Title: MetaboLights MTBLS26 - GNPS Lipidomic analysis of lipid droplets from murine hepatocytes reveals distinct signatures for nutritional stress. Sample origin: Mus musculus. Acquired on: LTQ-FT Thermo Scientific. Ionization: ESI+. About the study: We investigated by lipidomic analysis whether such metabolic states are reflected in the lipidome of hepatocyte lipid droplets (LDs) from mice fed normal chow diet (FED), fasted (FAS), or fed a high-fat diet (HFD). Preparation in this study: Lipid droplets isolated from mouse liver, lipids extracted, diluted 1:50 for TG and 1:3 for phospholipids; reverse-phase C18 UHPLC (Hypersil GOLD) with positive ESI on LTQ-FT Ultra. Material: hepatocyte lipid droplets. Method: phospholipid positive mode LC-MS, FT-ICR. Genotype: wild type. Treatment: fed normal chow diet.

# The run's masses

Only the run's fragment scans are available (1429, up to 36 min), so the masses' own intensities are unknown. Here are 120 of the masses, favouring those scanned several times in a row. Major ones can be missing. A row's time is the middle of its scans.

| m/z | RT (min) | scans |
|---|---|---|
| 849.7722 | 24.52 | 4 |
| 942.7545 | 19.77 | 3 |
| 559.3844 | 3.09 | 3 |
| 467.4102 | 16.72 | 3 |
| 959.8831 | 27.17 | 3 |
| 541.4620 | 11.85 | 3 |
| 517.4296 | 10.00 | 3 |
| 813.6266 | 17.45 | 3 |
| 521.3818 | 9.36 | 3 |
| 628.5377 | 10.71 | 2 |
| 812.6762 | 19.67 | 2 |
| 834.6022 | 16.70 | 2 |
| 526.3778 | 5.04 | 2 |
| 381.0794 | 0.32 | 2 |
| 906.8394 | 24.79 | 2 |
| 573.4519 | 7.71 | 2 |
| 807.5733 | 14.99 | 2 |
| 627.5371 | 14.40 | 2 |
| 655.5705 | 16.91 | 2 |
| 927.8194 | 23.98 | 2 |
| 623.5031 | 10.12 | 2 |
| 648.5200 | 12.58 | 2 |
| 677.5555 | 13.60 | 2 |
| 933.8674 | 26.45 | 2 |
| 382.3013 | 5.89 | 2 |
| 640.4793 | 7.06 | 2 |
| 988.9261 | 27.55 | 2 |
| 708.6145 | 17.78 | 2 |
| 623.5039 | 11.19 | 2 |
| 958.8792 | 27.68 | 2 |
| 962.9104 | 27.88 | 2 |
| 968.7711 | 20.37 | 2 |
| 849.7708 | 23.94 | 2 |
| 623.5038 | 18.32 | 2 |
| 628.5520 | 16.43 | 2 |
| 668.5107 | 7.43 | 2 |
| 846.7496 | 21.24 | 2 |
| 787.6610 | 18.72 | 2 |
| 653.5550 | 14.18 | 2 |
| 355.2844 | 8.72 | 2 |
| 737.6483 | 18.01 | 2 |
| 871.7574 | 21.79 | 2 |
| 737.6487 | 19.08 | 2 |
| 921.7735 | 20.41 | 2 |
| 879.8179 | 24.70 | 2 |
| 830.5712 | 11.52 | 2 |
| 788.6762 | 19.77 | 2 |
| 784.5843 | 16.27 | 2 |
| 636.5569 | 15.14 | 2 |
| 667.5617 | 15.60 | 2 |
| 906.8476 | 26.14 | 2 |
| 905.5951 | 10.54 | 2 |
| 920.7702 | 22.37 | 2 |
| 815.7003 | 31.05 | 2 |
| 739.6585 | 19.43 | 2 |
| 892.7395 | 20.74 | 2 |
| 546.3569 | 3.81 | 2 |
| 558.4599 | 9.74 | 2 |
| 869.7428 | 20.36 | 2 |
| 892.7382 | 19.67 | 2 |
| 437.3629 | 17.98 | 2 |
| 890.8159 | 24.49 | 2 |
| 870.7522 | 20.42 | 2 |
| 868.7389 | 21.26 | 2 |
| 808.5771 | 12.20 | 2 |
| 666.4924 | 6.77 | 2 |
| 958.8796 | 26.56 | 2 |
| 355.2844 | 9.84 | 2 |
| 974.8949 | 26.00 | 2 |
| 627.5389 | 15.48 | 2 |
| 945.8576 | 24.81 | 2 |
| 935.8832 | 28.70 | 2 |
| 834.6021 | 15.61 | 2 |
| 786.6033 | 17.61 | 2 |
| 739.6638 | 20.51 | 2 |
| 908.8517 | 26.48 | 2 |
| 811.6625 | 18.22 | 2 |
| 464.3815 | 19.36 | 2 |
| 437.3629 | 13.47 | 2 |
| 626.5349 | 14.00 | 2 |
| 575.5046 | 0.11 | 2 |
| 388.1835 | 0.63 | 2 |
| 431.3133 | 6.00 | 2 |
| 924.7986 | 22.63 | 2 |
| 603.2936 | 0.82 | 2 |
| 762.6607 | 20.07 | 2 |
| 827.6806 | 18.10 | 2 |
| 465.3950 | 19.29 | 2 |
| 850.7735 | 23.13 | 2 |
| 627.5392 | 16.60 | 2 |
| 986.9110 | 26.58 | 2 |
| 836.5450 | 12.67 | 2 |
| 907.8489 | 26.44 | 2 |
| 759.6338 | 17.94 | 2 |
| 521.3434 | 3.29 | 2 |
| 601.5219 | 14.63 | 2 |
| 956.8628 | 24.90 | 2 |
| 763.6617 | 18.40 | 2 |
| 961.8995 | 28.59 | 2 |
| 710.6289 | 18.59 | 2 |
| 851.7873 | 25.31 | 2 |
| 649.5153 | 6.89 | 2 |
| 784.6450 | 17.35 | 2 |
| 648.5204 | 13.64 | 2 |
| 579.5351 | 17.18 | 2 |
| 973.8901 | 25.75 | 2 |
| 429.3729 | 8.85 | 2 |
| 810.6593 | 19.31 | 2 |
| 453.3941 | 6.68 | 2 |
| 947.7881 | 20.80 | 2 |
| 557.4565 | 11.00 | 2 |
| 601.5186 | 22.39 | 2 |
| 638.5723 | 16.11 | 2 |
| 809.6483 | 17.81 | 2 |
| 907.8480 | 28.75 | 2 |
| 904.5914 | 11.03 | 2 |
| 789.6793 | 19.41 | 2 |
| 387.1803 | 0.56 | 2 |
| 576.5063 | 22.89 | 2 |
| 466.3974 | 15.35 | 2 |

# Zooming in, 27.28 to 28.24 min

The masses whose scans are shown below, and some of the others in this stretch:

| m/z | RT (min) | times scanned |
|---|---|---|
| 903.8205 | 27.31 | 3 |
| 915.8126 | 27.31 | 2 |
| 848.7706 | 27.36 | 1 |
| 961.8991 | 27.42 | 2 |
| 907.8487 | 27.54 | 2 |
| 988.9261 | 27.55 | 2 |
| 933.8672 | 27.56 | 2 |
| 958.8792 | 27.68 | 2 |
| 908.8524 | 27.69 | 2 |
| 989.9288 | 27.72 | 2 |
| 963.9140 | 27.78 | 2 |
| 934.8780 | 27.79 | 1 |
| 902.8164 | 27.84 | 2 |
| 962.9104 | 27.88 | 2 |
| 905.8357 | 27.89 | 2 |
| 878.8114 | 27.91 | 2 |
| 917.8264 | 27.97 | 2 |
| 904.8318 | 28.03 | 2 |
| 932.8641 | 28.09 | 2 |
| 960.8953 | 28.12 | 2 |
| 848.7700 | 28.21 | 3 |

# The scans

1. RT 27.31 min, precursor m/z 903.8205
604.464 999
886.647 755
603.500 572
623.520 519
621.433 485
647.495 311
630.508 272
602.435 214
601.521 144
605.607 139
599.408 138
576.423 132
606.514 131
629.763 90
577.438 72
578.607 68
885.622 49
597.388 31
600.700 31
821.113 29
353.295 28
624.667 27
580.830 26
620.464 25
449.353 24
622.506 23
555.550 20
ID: Best ion formula, uncertain: C57H108NO6+. The selected precursor is its M+1 isotope peak. Estimated probability 0.67.

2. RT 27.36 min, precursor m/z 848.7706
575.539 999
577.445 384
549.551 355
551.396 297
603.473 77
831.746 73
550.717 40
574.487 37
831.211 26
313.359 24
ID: Best ion formula, uncertain: C53H102NO6+. Estimated probability 0.53.
Fragment ions: 575.539 = C38H71O3+; 831.746 = C53H99O6+ (loss of NH3)

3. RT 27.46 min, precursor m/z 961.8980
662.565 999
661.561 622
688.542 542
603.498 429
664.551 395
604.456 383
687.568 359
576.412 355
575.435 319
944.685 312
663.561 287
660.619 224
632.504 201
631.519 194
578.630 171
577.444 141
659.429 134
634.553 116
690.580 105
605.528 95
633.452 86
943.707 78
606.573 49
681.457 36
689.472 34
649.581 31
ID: Best ion formula, uncertain: C61H118NO6+. The selected precursor is its M+1 isotope peak.

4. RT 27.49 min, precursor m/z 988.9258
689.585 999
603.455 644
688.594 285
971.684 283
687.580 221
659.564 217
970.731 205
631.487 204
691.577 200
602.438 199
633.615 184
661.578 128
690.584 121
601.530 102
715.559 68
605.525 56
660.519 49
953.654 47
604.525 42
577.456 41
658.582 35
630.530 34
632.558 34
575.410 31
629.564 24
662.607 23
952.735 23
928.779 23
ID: Best ion formula, uncertain: C63H122NO6+. Much of the strong signal is not assigned to this ion.

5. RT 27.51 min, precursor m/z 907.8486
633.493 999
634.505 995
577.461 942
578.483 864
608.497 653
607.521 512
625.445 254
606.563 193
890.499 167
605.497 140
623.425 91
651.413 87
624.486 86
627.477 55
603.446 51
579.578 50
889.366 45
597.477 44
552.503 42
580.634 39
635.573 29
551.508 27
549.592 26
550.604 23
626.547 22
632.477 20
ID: Best ion formula, uncertain: C57H112NO6+. The selected precursor is its M+1 isotope peak.

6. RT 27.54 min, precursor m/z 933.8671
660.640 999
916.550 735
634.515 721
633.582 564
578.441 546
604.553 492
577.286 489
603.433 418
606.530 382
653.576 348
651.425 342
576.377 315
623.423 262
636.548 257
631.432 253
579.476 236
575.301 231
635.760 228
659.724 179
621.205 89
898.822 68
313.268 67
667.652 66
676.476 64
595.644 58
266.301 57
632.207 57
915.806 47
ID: Best ion formula, uncertain: C59H114NO6+. The selected precursor is its M+1 isotope peak.

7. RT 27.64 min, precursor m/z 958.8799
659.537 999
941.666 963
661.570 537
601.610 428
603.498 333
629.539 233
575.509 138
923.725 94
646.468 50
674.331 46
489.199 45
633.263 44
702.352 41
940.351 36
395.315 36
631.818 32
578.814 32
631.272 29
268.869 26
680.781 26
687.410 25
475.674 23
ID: Best ion formula, uncertain: C61H116NO6+. Much of the strong signal is not assigned to this ion.

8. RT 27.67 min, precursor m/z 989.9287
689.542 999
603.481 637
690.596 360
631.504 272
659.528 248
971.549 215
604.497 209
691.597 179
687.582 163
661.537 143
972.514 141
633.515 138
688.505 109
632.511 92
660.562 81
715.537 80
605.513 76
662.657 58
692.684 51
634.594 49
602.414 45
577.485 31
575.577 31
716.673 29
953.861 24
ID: Best ion formula, uncertain: C63H122NO6+. The selected precursor is its M+1 isotope peak.

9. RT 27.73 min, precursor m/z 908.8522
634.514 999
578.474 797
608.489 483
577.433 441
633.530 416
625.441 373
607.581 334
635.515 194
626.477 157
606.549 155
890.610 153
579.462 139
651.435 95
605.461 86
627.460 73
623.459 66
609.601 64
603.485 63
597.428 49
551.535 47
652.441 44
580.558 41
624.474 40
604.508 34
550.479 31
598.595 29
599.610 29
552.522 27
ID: Best ion formula, uncertain: C57H112NO6+. The selected precursor is its M+2 isotope peak.

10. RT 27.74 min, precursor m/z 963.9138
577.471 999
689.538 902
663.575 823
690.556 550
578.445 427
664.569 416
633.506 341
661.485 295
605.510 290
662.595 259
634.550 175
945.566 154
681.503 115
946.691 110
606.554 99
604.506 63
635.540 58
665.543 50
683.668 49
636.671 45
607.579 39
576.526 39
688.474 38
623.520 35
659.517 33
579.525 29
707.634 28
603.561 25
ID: Best ion formula, uncertain: C61H120NO6+. The selected precursor is its M+1 isotope peak.

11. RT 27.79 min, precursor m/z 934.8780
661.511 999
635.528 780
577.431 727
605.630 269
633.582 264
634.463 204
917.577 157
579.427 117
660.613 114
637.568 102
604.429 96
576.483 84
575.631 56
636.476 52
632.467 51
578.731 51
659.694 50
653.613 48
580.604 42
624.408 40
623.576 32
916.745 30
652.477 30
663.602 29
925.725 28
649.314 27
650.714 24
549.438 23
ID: Best ion formula, uncertain: C59H116NO6+. Much of the strong signal is not assigned to this ion.

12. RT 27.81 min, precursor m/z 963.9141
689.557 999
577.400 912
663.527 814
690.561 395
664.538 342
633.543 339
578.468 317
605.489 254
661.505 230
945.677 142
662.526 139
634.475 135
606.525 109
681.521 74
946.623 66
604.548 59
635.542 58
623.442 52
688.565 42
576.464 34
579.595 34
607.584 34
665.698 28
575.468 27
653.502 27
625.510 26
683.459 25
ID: Best ion formula, uncertain: C61H120NO6+. The selected precursor is its M+1 isotope peak.

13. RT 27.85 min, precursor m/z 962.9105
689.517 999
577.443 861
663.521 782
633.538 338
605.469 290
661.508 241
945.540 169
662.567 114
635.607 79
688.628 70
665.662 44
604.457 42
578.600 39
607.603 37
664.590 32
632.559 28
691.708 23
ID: Best ion formula, uncertain: C61H120NO6+. Much of the strong signal is not assigned to this ion.

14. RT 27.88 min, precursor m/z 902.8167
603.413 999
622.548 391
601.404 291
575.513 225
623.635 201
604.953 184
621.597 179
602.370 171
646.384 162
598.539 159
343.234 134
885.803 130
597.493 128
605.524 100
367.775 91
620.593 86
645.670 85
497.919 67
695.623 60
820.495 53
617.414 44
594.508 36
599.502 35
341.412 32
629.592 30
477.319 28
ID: Best ion formula, uncertain: C57H108NO6+. Much of the strong signal is not assigned to this ion.

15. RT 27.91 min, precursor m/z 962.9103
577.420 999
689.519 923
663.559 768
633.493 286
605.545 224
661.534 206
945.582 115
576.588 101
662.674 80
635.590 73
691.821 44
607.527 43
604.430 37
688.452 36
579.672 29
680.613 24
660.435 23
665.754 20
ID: Best ion formula, uncertain: C61H120NO6+. Much of the strong signal is not assigned to this ion.

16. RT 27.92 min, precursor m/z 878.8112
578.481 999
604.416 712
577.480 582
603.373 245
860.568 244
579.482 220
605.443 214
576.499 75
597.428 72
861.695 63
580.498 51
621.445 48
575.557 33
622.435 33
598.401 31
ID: Best ion formula, uncertain: C55H106NO6+. The selected precursor is its M+2 isotope peak.

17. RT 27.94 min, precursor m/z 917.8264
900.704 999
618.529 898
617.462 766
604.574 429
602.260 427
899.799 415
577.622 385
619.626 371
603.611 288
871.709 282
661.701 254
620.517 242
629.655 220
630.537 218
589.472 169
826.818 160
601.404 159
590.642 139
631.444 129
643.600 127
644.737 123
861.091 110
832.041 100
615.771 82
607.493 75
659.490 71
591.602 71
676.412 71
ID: Best ion formula, uncertain: C57H109N2O6+. This ion alone may not settle the call. Estimated probability 0.62.
Fragment ions: 591.602 = C40H79O2+; 603.611 = C41H79O2+; 607.493 = C37H67O6+; 629.655 = C44H85O+; 661.701 = C44H89N2O+

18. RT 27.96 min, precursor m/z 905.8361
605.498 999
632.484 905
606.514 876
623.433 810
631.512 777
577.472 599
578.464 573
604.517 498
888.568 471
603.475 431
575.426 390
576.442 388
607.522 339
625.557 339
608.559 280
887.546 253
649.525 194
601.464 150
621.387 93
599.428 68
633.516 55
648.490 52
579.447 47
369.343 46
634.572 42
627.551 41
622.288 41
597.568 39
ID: Best ion formula, uncertain: C57H110NO6+. The selected precursor is its M+1 isotope peak.

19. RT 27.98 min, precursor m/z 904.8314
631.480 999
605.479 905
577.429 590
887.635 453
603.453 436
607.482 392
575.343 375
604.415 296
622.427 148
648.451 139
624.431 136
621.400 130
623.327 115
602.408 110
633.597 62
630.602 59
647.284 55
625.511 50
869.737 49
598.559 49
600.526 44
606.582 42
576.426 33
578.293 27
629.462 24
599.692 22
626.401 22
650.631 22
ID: Best ion formula, uncertain: C57H110NO6+. Much of the strong signal is not assigned to this ion.

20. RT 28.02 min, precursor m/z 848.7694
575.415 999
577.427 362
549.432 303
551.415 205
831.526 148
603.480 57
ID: Best ion formula, uncertain: C53H102NO6+. A better scan would help confirm this. Much of the strong signal is not assigned to this ion.

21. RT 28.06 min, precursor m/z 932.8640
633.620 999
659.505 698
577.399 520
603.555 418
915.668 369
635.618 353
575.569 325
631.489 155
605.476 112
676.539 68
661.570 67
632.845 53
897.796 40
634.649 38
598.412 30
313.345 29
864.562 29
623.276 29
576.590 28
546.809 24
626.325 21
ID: Best ion formula, uncertain: C59H114NO6+. Estimated probability 0.81.
Fragment ions: 603.555 = C36H75O6+; 633.620 = C42H81O3+; 661.570 = C42H77O5+

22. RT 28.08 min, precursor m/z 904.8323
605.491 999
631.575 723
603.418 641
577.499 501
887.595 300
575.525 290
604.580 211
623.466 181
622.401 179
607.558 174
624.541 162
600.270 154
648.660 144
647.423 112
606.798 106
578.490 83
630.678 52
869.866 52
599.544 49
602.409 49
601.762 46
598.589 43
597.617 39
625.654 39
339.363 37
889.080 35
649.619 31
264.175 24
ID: Best ion formula, uncertain: C57H110NO6+. Much of the strong signal is not assigned to this ion.

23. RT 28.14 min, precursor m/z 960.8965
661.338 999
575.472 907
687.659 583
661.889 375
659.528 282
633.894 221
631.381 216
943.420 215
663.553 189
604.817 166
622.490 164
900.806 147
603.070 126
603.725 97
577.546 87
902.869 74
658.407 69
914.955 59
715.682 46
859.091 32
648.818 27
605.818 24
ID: Best ion formula, uncertain: C61H118NO6+. Much of the strong signal is not assigned to this ion.

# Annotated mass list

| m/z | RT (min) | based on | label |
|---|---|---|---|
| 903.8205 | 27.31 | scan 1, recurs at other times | perhaps an isotope peak of C57H108NO6+ (perhaps background, or a peak's tail) |
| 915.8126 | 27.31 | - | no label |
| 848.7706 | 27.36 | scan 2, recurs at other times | tentatively C53H102NO6+ (perhaps background, or a peak's tail) |
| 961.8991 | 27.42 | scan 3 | perhaps an isotope peak of C61H118NO6+ |
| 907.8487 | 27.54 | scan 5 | perhaps an isotope peak of C57H112NO6+ |
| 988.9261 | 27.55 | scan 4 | tentatively C63H122NO6+ (the spectrum may be mixed) |
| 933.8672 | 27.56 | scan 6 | perhaps an isotope peak of C59H114NO6+ |
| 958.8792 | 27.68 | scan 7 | tentatively C61H116NO6+ (the spectrum may be mixed) |
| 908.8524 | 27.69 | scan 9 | perhaps an isotope peak of C57H112NO6+ |
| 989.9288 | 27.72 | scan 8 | perhaps an isotope peak of C63H122NO6+ |
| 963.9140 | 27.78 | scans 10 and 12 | perhaps an isotope peak of C61H120NO6+ |
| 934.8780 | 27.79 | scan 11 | tentatively C59H116NO6+ (the spectrum may be mixed) |
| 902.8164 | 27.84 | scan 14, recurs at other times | tentatively C57H108NO6+ (the spectrum may be mixed) (perhaps background, or a peak's tail) |
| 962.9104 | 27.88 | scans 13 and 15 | tentatively C61H120NO6+ (the spectrum may be mixed) |
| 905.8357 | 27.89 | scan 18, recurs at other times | perhaps an isotope peak of C57H110NO6+ (perhaps background, or a peak's tail) |
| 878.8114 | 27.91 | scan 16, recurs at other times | perhaps an isotope peak of C55H106NO6+ (perhaps background, or a peak's tail) |
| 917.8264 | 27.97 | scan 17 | tentatively C57H109N2O6+ |
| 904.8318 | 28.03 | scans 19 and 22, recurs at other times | tentatively C57H110NO6+ (the spectrum may be mixed) (perhaps background, or a peak's tail) |
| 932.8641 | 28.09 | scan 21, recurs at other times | tentatively C59H114NO6+ (perhaps background, or a peak's tail) |
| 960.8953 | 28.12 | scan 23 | tentatively C61H118NO6+ (the spectrum may be mixed) |
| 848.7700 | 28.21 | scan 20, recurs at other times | tentatively C53H102NO6+ (the spectrum may be mixed) (perhaps background, or a peak's tail) |